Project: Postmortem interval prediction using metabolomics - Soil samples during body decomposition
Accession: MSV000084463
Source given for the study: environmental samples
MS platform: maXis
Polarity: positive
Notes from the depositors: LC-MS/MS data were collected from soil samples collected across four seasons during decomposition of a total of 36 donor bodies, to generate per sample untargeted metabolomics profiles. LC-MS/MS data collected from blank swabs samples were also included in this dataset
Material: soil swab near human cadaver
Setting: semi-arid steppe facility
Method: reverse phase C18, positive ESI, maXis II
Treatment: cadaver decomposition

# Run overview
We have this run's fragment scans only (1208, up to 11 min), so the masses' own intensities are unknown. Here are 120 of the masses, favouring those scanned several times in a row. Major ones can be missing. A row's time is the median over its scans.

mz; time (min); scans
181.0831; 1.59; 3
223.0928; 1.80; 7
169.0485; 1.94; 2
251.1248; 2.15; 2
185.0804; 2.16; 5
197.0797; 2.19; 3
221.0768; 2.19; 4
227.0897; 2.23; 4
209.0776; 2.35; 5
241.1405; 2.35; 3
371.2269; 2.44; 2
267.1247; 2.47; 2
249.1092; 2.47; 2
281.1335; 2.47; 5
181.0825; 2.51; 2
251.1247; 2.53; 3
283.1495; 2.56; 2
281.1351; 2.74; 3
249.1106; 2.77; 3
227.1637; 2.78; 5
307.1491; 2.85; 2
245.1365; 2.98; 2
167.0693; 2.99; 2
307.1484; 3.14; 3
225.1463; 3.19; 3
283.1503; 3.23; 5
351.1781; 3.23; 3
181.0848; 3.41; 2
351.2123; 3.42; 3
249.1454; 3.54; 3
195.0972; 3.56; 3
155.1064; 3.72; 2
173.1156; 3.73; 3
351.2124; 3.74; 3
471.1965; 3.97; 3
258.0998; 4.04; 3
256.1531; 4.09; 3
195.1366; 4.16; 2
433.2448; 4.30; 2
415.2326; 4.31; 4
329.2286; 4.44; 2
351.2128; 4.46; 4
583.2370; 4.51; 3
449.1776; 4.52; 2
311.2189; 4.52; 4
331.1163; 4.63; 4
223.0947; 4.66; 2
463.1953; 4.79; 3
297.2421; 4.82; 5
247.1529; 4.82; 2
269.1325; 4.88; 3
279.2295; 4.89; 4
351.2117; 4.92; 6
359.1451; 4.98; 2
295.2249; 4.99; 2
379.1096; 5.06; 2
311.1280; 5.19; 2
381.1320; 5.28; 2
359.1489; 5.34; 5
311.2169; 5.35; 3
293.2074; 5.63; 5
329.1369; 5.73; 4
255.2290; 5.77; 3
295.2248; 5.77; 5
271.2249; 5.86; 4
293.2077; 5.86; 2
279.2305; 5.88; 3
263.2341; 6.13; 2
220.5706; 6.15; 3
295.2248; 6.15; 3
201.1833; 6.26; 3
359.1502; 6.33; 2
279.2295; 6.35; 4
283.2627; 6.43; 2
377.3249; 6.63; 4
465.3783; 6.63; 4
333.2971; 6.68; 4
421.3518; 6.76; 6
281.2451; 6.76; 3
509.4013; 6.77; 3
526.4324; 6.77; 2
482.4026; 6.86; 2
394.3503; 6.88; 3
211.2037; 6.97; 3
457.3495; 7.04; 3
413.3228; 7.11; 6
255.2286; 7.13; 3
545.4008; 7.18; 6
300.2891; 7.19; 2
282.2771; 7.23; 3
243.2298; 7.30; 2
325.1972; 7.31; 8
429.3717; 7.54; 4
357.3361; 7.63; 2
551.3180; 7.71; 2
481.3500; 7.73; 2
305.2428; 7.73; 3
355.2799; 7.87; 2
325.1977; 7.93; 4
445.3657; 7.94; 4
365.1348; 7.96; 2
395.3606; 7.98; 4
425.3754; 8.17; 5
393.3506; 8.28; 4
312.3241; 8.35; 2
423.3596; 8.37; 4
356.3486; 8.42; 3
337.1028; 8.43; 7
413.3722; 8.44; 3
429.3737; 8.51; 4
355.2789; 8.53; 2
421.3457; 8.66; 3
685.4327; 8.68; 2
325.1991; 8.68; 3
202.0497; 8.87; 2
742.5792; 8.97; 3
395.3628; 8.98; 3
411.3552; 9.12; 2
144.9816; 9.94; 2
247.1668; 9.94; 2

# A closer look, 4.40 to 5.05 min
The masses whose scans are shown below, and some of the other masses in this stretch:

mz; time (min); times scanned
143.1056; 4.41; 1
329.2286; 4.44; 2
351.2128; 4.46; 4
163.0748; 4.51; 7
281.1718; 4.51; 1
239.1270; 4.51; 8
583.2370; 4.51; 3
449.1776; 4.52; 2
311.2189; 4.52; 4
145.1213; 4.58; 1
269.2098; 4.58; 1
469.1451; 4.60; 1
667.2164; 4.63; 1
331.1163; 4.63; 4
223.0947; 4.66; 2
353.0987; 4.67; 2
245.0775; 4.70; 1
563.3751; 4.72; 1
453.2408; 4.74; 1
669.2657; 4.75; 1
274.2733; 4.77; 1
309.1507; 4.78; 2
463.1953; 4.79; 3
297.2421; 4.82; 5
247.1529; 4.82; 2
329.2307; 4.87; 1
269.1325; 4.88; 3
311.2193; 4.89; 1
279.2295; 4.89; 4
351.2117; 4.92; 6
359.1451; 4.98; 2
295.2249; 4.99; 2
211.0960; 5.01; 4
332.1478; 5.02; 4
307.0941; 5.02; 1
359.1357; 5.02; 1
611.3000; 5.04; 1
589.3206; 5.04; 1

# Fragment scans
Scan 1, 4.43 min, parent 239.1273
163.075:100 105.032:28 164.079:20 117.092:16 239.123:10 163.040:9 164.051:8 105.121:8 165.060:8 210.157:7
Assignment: C13H19O4+; most likely C13H18O4 as [M+H]+. No structure assigned. Estimated probability 0.97. Class: Benzene and substituted derivatives.
Annotated peaks:
105.032 C7H5O+
117.092 C6H13O2+
163.075 C10H11O2+

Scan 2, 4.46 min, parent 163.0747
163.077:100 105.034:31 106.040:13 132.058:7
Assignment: The ion is C10H11O2+. Possibly formed in the source. Estimated probability 1.00.
Annotated peaks:
105.034 C7H5O+
163.077 C10H11O2+ precursor

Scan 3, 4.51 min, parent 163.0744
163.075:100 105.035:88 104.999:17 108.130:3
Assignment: The ion is C10H11O2+. Possibly formed in the source. Estimated probability 0.95.
Annotated peaks:
105.035 C7H5O+
163.075 C10H11O2+ precursor

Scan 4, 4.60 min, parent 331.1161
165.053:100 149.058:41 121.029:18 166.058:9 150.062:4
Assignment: C18H19O6+; most likely C18H18O6 as [M+H]+. No structure assigned. Estimated probability 0.95. Class: Benzene and substituted derivatives.
Annotated peaks:
121.029 C7H5O2+
149.058 C9H9O2+
165.053 C9H9O3+
Ranked candidates for C18H18O6 [M+H]+:
O=C(OCCOCCOC(=O)c1ccc(O)cc1)c1ccccc1 (in silico) (0.15)
O=C(OCCOCCOC(=O)c1ccccc1O)c1ccccc1 (in silico) (0.03)
something else (0.82)

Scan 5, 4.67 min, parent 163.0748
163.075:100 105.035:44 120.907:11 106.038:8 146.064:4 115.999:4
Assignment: C10H11O2+; most likely C10H10O2 as [M+H]+. No structure assigned. Estimated probability 0.86.
Annotated peaks:
105.035 C7H5O+
163.075 C10H11O2+ precursor
Ranked candidates for C10H10O2 [M+H]+:
Benzoylacetone, CC(=O)CC(=O)c1ccccc1 (0.38)
Allyl benzoate, C=CCOC(=O)c1ccccc1 (0.12)
1-(7-methoxycyclohepta-1,3,4,6-tetraen-1-yl)ethanone, COC1=CC=C=CC=C1C(C)=O (0.08)
something else (0.42)

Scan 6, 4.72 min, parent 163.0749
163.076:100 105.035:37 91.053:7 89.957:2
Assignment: The ion is C10H11O2+. A better scan would help confirm this.

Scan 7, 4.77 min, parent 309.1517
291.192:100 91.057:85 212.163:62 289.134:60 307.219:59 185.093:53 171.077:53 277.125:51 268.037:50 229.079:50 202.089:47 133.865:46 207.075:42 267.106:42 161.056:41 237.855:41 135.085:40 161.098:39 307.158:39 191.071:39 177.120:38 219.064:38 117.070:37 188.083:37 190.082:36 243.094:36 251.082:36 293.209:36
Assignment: Precursor loses CH4O to 277.125, C3H6 to 267.106.

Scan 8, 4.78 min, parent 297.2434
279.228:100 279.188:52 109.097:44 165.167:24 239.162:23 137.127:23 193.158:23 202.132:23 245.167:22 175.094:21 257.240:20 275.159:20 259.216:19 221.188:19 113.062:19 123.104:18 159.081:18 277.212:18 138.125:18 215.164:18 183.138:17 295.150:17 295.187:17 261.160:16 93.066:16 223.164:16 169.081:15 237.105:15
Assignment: The ion is C18H33O3+. A better scan would help confirm this. Some main peaks are unassigned, so the spectrum may be mixed.

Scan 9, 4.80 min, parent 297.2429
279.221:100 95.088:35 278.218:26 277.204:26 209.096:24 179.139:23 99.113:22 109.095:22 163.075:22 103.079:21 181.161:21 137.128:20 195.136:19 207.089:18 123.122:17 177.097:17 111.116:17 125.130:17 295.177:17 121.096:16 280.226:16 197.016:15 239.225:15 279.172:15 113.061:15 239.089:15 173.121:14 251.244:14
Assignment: Best ion formula, uncertain: C18H33O3+. A better scan would help confirm this. Some main peaks are unassigned, so the spectrum may be mixed.

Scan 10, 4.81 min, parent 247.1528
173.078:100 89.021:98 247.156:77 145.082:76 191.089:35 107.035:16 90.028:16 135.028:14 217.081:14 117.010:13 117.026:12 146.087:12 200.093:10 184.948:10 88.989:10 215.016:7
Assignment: The ion is C12H23O5+. A better scan would help confirm this. Some main peaks are unassigned, so the spectrum may be mixed.

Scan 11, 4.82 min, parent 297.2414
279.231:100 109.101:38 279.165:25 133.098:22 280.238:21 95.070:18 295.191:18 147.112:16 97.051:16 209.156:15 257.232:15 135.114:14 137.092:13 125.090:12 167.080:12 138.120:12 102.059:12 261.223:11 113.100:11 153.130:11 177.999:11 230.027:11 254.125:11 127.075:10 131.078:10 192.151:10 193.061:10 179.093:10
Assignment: The ion is C18H33O3+. Some main peaks are unassigned, so the spectrum may be mixed.

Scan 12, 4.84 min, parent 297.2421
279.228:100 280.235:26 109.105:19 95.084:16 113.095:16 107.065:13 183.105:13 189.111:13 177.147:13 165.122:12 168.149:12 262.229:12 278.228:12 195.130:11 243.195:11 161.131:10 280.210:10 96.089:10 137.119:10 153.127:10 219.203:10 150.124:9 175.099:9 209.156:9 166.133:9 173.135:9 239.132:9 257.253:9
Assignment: The ion is C18H33O3+. A better scan would help confirm this.

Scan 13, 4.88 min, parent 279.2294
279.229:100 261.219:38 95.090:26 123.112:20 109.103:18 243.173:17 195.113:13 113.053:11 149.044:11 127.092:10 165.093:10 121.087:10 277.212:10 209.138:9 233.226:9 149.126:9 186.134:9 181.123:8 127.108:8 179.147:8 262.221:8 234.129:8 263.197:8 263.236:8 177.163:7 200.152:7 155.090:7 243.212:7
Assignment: Best ion formula, uncertain: C18H31O2+.

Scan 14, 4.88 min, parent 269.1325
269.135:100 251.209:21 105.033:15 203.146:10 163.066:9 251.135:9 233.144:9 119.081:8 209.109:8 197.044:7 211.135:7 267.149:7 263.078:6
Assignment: Best ion formula, uncertain: C12H22NaO5+. Another ion of the same compound would help confirm this.

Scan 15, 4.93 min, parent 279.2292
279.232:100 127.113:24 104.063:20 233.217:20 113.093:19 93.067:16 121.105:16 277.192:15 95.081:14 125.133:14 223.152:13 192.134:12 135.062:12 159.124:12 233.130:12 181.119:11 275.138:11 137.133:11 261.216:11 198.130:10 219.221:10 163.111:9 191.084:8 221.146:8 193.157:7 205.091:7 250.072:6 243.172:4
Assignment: Best ion formula, uncertain: C18H31O2+. A better scan would help confirm this.

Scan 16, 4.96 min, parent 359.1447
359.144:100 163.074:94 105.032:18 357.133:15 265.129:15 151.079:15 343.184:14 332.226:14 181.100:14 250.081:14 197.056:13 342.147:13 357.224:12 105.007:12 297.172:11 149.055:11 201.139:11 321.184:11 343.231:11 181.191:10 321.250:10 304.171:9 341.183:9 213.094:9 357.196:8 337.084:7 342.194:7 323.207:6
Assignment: The ion is C20H23O6+. A better scan would help confirm this.

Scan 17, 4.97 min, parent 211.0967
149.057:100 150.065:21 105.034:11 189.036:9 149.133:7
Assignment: Best ion formula, uncertain: C11H15O4+. Some main peaks are unassigned, so the spectrum may be mixed.

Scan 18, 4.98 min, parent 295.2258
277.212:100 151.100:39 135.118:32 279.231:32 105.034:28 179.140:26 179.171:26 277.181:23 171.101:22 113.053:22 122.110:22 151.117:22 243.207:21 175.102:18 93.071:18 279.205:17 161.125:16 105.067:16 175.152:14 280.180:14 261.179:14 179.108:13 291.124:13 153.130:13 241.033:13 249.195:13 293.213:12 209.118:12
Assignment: Best ion formula, uncertain: C18H31O3+.

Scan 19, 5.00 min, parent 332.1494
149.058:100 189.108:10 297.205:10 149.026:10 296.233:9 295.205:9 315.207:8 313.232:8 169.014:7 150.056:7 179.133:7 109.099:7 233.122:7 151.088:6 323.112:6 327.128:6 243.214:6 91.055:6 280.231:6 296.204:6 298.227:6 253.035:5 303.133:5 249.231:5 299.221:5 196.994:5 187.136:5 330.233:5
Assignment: Best ion formula, uncertain: C18H22NO5+. A better scan would help confirm this. Estimated probability 0.82.
Annotated peaks:
91.055 C7H7+
149.058 C9H9O2+
150.056 C8H8NO2+
169.014 C7H5O5+

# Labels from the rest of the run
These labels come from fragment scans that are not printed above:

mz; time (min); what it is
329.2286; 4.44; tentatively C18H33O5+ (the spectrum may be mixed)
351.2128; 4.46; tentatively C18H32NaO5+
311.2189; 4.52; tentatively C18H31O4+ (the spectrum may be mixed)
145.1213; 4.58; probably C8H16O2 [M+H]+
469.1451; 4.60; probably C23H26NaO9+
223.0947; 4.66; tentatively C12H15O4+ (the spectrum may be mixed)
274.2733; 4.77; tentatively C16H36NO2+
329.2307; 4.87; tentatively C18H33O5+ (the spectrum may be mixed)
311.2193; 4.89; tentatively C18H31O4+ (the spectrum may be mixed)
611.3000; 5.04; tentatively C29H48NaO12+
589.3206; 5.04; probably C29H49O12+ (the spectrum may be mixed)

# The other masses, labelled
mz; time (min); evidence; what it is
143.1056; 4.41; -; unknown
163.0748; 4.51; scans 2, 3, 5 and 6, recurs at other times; probably C10H10O2 [M+H]+ (perhaps background, or a peak's tail)
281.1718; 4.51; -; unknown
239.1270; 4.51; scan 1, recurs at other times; probably C13H18O4 [M+H]+ (perhaps background, or a peak's tail)
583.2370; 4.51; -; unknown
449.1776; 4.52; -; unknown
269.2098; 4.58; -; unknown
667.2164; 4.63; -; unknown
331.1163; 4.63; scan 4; probably C18H18O6 [M+H]+
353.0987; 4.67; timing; probably [M+Na]+ of the molecule that gives 331.1163 (C18H18O6)
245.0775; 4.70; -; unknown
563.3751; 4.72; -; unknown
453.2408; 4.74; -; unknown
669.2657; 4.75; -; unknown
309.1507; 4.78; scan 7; unknown
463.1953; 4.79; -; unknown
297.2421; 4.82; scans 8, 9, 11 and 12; probably C18H33O3+ (the spectrum may be mixed)
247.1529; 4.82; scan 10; probably C12H23O5+ (the spectrum may be mixed)
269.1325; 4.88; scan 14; tentatively C12H22NaO5+
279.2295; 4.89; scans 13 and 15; tentatively C18H31O2+
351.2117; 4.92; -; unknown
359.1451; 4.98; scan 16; probably C20H23O6+
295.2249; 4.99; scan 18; tentatively C18H31O3+
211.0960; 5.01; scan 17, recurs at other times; tentatively C11H15O4+ (the spectrum may be mixed) (perhaps background, or a peak's tail)
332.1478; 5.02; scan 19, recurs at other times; tentatively C18H22NO5+ (perhaps background, or a peak's tail)
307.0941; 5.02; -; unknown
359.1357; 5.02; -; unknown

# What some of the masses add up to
- At 4.63 min, 2 masses probably come from one molecule, C18H18O6: 331.1163 [M+H]+ and 353.0987 [M+Na]+.